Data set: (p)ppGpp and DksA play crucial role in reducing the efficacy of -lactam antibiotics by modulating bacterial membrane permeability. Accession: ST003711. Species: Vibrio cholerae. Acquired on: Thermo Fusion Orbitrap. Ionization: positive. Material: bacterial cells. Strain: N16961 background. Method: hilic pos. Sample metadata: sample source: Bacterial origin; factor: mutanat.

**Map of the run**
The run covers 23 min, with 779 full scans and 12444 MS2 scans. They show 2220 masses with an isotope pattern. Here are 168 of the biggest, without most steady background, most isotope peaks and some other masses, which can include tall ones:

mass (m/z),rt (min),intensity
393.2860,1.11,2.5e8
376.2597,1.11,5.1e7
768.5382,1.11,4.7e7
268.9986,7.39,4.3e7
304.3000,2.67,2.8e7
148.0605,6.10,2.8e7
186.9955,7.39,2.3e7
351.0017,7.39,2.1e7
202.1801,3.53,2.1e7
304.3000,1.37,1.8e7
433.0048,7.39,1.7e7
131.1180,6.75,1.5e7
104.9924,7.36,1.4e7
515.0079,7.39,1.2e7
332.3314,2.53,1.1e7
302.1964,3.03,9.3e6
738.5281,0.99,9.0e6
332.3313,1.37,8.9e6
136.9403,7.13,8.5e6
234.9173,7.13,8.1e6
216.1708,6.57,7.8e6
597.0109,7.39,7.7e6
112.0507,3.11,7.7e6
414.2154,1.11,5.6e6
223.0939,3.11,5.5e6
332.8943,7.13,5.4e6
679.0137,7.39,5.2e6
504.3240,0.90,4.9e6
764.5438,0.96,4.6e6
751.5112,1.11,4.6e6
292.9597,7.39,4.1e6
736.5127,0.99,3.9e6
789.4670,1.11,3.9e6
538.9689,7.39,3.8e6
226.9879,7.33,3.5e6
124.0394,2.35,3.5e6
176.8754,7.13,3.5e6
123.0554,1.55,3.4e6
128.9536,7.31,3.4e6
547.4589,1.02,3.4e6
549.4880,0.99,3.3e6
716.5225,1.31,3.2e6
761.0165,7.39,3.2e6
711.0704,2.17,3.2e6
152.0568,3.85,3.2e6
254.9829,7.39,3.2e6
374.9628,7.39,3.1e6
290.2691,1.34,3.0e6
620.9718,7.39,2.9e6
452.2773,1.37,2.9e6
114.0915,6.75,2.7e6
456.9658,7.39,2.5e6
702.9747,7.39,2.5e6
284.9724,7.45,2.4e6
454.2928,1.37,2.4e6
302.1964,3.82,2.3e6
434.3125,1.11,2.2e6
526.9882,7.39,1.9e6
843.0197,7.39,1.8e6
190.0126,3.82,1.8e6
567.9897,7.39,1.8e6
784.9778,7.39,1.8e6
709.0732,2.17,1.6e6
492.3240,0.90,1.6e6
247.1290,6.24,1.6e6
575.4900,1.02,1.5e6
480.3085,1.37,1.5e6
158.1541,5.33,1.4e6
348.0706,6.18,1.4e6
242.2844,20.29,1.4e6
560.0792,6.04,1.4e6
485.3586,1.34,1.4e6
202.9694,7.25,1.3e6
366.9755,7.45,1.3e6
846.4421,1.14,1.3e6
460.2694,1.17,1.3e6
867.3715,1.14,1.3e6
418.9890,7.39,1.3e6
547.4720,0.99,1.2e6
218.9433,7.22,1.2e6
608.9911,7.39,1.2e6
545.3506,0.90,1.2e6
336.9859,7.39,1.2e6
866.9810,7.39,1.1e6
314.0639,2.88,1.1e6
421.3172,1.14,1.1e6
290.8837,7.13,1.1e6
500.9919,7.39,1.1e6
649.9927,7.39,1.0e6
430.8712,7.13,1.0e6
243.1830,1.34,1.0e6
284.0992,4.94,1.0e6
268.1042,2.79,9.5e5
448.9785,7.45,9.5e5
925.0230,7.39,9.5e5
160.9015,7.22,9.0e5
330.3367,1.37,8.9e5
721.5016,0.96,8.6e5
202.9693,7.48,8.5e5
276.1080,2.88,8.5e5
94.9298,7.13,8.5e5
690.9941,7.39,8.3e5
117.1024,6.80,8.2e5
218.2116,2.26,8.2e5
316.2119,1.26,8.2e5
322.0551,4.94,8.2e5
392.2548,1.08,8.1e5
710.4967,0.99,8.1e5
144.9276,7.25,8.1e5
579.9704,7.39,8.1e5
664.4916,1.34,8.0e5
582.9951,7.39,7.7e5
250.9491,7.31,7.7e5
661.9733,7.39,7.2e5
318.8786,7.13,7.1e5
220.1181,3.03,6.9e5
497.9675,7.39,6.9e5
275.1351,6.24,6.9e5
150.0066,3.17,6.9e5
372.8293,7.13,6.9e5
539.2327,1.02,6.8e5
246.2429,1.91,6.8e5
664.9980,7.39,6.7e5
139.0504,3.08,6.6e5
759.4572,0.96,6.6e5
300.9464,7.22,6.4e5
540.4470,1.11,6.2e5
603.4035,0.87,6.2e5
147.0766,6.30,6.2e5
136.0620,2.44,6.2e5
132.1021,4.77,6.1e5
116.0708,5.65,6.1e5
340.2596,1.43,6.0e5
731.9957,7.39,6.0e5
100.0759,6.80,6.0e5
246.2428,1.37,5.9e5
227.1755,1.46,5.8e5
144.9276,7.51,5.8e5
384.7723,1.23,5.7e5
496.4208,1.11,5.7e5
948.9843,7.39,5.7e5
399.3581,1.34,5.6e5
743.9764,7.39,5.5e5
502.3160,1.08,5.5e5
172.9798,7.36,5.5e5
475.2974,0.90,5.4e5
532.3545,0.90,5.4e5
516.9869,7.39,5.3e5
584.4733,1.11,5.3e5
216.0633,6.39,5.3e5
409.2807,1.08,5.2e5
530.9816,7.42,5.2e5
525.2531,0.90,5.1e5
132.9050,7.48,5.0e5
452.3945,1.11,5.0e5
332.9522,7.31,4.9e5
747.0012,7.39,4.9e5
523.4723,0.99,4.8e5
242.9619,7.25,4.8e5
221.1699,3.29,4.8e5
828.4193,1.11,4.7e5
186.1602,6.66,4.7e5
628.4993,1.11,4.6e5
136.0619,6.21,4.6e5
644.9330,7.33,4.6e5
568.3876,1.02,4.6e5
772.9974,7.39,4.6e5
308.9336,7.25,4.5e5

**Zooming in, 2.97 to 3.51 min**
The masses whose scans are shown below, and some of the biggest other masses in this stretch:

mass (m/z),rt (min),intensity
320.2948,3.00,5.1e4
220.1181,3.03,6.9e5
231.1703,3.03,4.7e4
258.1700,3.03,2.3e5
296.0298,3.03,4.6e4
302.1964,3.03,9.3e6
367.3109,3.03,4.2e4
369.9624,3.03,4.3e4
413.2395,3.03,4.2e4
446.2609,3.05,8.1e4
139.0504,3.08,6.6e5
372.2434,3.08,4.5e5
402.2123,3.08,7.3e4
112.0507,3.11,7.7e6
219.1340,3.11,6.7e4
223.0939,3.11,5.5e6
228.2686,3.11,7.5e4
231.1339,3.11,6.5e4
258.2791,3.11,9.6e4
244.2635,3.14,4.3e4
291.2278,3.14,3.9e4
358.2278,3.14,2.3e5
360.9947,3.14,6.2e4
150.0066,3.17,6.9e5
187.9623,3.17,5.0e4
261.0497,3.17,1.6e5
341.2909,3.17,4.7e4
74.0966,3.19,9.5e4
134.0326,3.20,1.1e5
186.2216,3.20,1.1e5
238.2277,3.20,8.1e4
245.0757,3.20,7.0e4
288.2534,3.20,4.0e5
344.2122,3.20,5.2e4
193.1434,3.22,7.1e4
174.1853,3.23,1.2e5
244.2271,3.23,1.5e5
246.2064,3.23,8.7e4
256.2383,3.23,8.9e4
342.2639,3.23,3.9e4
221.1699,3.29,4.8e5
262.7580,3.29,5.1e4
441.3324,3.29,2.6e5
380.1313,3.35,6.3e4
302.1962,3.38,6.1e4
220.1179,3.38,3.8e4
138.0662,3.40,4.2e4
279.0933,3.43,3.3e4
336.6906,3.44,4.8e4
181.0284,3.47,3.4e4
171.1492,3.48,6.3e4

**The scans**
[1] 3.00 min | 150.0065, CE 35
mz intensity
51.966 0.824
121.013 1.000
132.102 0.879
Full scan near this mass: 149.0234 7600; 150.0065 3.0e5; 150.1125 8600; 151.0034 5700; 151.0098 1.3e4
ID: The ion is C4H5KN3O+. This ion alone may not settle the call. Some main peaks are unassigned, so the spectrum may be mixed.

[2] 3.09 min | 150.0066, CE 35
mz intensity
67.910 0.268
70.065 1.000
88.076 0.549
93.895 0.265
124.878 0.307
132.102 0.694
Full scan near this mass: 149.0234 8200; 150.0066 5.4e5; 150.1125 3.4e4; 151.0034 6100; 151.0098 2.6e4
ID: The ion is C4H5KN3O+. This ion alone may not settle the call. Some main peaks are unassigned, so the spectrum may be mixed.

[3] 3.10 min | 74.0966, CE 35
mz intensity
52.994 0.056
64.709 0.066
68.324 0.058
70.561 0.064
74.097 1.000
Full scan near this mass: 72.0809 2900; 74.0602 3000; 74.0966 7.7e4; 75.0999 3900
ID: The ion is C4H12N+. A better scan would help confirm this.

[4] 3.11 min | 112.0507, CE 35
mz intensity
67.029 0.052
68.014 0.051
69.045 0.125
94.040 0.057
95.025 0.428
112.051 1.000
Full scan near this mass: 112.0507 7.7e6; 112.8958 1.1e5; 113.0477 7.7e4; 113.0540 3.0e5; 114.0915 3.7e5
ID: Appears at about the same time as scan 1, and together they fit one molecule, C4H5N3O, as [M+K]+ there and [M+H]+ here. C4H5N3O, seen as [M+H]+. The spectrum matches Cytosine, N=c1ccnc(O)[nH]1 (MSI level 2). Isomers are not excluded. Compound class: Organoheterocyclic compounds > Diazines.
Assigned peaks: 67.029: C3H3N2+ (loss of CH3NO); 68.014: C3H2NO+ (loss of CH4N2); 69.045: C3H5N2+ (loss of HNCO); 94.040: C4H4N3+ (loss of H2O); 95.025: C4H3N2O+ (loss of NH3); 112.051: C4H6N3O+ (precursor)

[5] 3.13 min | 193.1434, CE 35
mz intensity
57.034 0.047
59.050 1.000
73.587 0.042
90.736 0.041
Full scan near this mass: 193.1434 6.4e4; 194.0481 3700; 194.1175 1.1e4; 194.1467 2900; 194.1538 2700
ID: Likely formula C9H20O4 ([M+H]+, ion C9H21O4+).
Assigned peaks: 57.034: C3H5O+; 59.050: C3H7O+

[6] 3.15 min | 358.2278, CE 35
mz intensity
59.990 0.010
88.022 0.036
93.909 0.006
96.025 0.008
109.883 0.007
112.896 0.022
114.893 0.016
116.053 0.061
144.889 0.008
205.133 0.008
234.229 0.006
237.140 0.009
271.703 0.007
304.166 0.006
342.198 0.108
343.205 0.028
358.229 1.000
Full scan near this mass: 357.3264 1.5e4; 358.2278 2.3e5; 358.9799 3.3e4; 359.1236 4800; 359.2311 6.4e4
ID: Likely formula C24H28N3 ([M]+, ion C24H28N3+).
Assigned peaks: 237.140: C16H17N2+; 342.198: C23H24N3+ (loss of CH4); 343.205: C23H25N3+•; 358.229: C24H28N3+ (precursor)
Possible structures for C24H28N3 [M]+ (probability): CNc1ccc(C(=C2C=CC(=[N+](C)C)C=C2)c2ccc(N(C)C)cc2)cc1 (0.48); not listed (0.52)

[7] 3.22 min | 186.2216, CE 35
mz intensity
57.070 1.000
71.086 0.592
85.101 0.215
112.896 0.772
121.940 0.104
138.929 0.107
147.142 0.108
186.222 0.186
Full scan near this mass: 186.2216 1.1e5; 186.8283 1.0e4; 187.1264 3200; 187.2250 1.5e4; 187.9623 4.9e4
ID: The ion is C12H28N+. Likely class: Organonitrogen compounds.
Assigned peaks: 57.070: C4H9+; 71.086: C5H11+; 85.101: C6H13+; 186.222: C12H28N+ (precursor)

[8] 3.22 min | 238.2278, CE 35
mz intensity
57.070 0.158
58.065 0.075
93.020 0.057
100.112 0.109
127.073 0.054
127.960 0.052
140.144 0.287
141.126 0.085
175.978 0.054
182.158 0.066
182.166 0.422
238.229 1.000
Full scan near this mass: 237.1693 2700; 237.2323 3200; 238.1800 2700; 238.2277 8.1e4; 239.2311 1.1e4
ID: The ion is C14H28N3+.
Assigned peaks: 57.070: C4H9+; 58.065: C3H8N+; 100.112: C6H14N+; 140.144: C9H18N+ (loss of C5H10N2); 182.166: C10H20N3+ (loss of C4H8); 238.229: C14H28N3+ (precursor)

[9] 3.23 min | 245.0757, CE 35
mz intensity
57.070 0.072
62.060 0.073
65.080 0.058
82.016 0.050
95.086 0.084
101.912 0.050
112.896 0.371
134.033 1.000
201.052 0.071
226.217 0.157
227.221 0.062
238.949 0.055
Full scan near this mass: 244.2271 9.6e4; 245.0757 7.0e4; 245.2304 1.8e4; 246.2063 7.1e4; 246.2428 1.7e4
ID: Elutes with scan 4, and together they fit one molecule, C4H5N3O, as [M+H]+ there and [2M+Na]+ here. So this ion is probably C8H10N6NaO2+.
Assigned peaks: 57.070: C4H9+; 62.060: C2H8NO+; 134.033: C4H5N3NaO+

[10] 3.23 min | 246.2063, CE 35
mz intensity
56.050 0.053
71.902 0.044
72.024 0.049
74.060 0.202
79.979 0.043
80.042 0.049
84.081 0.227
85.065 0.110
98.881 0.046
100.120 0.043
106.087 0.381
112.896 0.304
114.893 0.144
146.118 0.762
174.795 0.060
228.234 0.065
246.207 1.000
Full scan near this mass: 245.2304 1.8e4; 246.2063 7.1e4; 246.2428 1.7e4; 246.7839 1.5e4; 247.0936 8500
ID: Likely formula C13H27NO3 ([M+H]+, ion C13H28NO3+).
Assigned peaks: 56.050: C3H6N+; 74.060: C3H8NO+; 84.081: C5H10N+; 85.065: C5H9O+; 106.087: C4H12NO2+; 146.118: C7H16NO2+; 246.207: C13H28NO3+ (precursor)
Possible structures for C13H27NO3 [M+H]+ (probability): CC1(C)CC(O)CC(C)(C)N1CCOCCO (in silico) (0.14); CC(C)(O)CON1C(C)(C)CC(O)CC1(C)C (0.06); CC1(C)CC(O)CC(C)(C)N1C(C)(O)CCO (0.05); not listed (0.75)

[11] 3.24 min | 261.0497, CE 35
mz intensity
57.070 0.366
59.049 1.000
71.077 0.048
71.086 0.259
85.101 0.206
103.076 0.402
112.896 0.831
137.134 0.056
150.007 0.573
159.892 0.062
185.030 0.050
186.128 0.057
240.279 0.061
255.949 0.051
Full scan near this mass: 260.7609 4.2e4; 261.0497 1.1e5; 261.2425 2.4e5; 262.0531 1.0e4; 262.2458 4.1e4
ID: Comes out with scan 4, and the two masses fit one molecule, C4H5N3O, as [M+H]+ there and [2M+K]+ here. So this ion is probably C8H10KN6O2+.
Assigned peaks: 57.070: C4H9+; 59.049: C3H7O+; 150.007: C4H5KN3O+

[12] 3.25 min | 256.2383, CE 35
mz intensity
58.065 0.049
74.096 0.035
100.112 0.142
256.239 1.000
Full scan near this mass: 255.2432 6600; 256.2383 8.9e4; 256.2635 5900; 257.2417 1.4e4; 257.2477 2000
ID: The ion is C14H30N3O+. This ion alone may not settle the call.
Assigned peaks: 58.065: C3H8N+; 74.096: C4H12N+; 100.112: C6H14N+; 256.239: C14H30N3O+ (precursor)

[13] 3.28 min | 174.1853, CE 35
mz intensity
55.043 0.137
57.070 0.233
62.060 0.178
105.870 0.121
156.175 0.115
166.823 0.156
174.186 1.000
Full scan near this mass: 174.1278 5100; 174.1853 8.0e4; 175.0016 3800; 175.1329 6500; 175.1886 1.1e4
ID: Likely formula C10H23NO ([M+H]+, ion C10H24NO+).
Assigned peaks: 57.070: C4H9+; 62.060: C2H8NO+; 156.175: C10H22N+ (loss of H2O); 174.186: C10H24NO+ (precursor)
Possible structures for C10H23NO [M+H]+ (probability): 2-(dibutylamino)ethanol, CCCCN(CCO)CCCC (0.49); not listed (0.51)

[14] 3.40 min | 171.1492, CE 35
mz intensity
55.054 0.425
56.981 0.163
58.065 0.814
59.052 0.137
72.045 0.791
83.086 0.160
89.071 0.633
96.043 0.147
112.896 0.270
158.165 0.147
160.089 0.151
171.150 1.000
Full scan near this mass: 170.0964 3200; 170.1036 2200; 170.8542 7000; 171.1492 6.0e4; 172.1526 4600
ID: Likely formula C9H18N2O ([M+H]+, ion C9H19N2O+).
Assigned peaks: 55.054: C4H7+; 58.065: C3H8N+; 72.045: C3H6NO+ (loss of C6H13N); 83.086: C6H11+ (loss of C3H8N2O); 89.071: C3H9N2O+ (loss of C6H10); 171.150: C9H19N2O+ (precursor)

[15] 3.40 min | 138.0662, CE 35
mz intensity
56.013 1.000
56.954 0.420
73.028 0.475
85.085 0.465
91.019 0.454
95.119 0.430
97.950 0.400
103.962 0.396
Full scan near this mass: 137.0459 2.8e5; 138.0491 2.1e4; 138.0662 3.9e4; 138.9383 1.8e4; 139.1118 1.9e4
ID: Likely formula C6H7N3O ([M+H]+, ion C6H8N3O+).

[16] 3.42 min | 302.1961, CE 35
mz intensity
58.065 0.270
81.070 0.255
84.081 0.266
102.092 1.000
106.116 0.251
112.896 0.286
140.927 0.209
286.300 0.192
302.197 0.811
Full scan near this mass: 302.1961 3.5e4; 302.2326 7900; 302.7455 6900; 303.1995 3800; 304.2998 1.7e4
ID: Best ion formula, uncertain: C15H28NO5+.
Assigned peaks: 58.065: C3H8N+; 81.070: C6H9+; 84.081: C5H10N+; 102.092: C5H12NO+; 302.197: C15H28NO5+ (precursor)
Possible structures for C15H27NO5 [M+H]+ (probability): CC1(C)CC(OC(=O)CCC(=O)O)CC(C)(C)N1CCO (0.12); not listed (0.88)

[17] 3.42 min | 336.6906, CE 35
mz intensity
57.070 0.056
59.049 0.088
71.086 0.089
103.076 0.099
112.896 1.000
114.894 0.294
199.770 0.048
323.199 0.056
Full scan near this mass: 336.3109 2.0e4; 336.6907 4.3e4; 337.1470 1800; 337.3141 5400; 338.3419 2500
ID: Reads as inorganic or metal-containing ion.

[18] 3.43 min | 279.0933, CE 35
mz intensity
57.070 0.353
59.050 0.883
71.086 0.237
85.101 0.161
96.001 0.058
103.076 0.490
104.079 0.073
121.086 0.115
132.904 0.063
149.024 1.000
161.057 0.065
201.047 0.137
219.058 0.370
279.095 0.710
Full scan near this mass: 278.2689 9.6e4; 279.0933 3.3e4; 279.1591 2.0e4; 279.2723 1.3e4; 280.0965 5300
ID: Best ion formula, uncertain: C18H16OP+. The spectrum may be mixed.

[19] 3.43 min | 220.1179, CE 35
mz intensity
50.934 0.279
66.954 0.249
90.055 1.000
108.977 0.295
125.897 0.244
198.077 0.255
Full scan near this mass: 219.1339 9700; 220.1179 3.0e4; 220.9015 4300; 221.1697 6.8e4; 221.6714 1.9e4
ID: Tentatively pantothenic acid, CC(C)(CO)C(O)C(=O)NCCC(=O)O (C9H17NO5, [M+H]+). Some main peaks are unassigned, so the spectrum may be mixed.

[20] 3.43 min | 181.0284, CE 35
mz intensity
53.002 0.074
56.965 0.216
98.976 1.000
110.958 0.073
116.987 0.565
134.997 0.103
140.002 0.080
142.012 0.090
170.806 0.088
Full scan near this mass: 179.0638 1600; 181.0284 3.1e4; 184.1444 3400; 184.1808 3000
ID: Reads as inorganic or metal-containing ion.

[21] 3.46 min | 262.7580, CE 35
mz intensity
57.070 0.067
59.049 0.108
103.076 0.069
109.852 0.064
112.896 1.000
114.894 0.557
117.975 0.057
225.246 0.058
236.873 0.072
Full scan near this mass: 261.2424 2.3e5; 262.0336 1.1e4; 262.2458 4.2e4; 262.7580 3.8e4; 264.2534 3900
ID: No annotation. The spectrum may be mixed.

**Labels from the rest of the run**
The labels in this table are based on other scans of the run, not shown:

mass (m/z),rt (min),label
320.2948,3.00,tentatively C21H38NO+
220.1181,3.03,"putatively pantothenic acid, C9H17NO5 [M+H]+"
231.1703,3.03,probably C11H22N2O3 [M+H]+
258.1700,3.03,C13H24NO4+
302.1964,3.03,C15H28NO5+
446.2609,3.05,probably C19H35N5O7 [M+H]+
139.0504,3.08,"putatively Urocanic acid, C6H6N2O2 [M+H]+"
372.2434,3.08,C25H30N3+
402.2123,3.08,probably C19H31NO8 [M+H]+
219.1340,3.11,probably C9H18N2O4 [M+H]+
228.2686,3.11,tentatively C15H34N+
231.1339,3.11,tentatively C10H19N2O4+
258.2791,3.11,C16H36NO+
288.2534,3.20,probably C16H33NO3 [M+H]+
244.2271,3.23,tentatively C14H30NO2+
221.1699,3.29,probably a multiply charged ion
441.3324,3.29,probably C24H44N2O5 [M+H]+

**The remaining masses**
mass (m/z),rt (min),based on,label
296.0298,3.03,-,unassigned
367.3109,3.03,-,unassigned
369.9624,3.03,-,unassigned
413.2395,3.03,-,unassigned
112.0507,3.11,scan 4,"putatively Cytosine, C4H5N3O [M+H]+"
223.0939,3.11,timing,probably [2M+H]+ of the molecule that gives 112.0507 (putatively Cytosine)
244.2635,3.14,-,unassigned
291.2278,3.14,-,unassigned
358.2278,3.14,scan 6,probably C24H28N3 [M]+
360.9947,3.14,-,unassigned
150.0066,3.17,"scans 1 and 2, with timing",probably [M+K]+ of the molecule that gives 112.0507 (putatively Cytosine)
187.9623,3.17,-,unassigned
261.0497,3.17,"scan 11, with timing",probably [2M+K]+ of the molecule that gives 112.0507 (putatively Cytosine)
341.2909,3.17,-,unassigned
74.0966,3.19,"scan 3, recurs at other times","probably C4H12N+ (perhaps background, or a peak's tail)"
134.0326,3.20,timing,probably [M+Na]+ of the molecule that gives 112.0507 (putatively Cytosine)
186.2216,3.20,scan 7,C12H28N+
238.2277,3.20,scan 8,C14H28N3+
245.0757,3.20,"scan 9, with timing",probably [2M+Na]+ of the molecule that gives 112.0507 (putatively Cytosine)
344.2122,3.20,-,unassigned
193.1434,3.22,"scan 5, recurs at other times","probably C9H20O4 [M+H]+ (perhaps background, or a peak's tail)"
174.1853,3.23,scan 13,probably C10H23NO [M+H]+
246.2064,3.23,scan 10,probably C13H27NO3 [M+H]+
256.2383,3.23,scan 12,probably C14H30N3O+
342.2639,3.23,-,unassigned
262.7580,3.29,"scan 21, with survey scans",probably an isotope peak of 260.7608
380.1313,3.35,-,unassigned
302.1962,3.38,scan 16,tentatively C15H28NO5+
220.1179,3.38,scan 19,"tentatively pantothenic acid, C9H17NO5 [M+H]+ (the spectrum may be mixed)"
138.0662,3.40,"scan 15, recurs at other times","probably C6H7N3O [M+H]+ (perhaps background, or a peak's tail)"
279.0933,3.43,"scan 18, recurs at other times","tentatively C18H16OP+ (the spectrum may be mixed) (perhaps background, or a peak's tail)"
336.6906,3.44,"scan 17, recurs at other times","probably an inorganic or metal-containing ion (perhaps background, or a peak's tail)"
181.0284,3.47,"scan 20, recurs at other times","probably an inorganic or metal-containing ion (perhaps background, or a peak's tail)"
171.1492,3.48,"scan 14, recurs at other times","probably C9H18N2O [M+H]+ (perhaps background, or a peak's tail)"

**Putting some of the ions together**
- At 3.11 min, 6 masses probably come from one molecule, putatively Cytosine (C4H5N3O): 112.0507 [M+H]+, 134.0326 [M+Na]+, 150.0066 [M+K]+, 223.0939 [2M+H]+, 245.0757 [2M+Na]+ and 261.0497 [2M+K]+.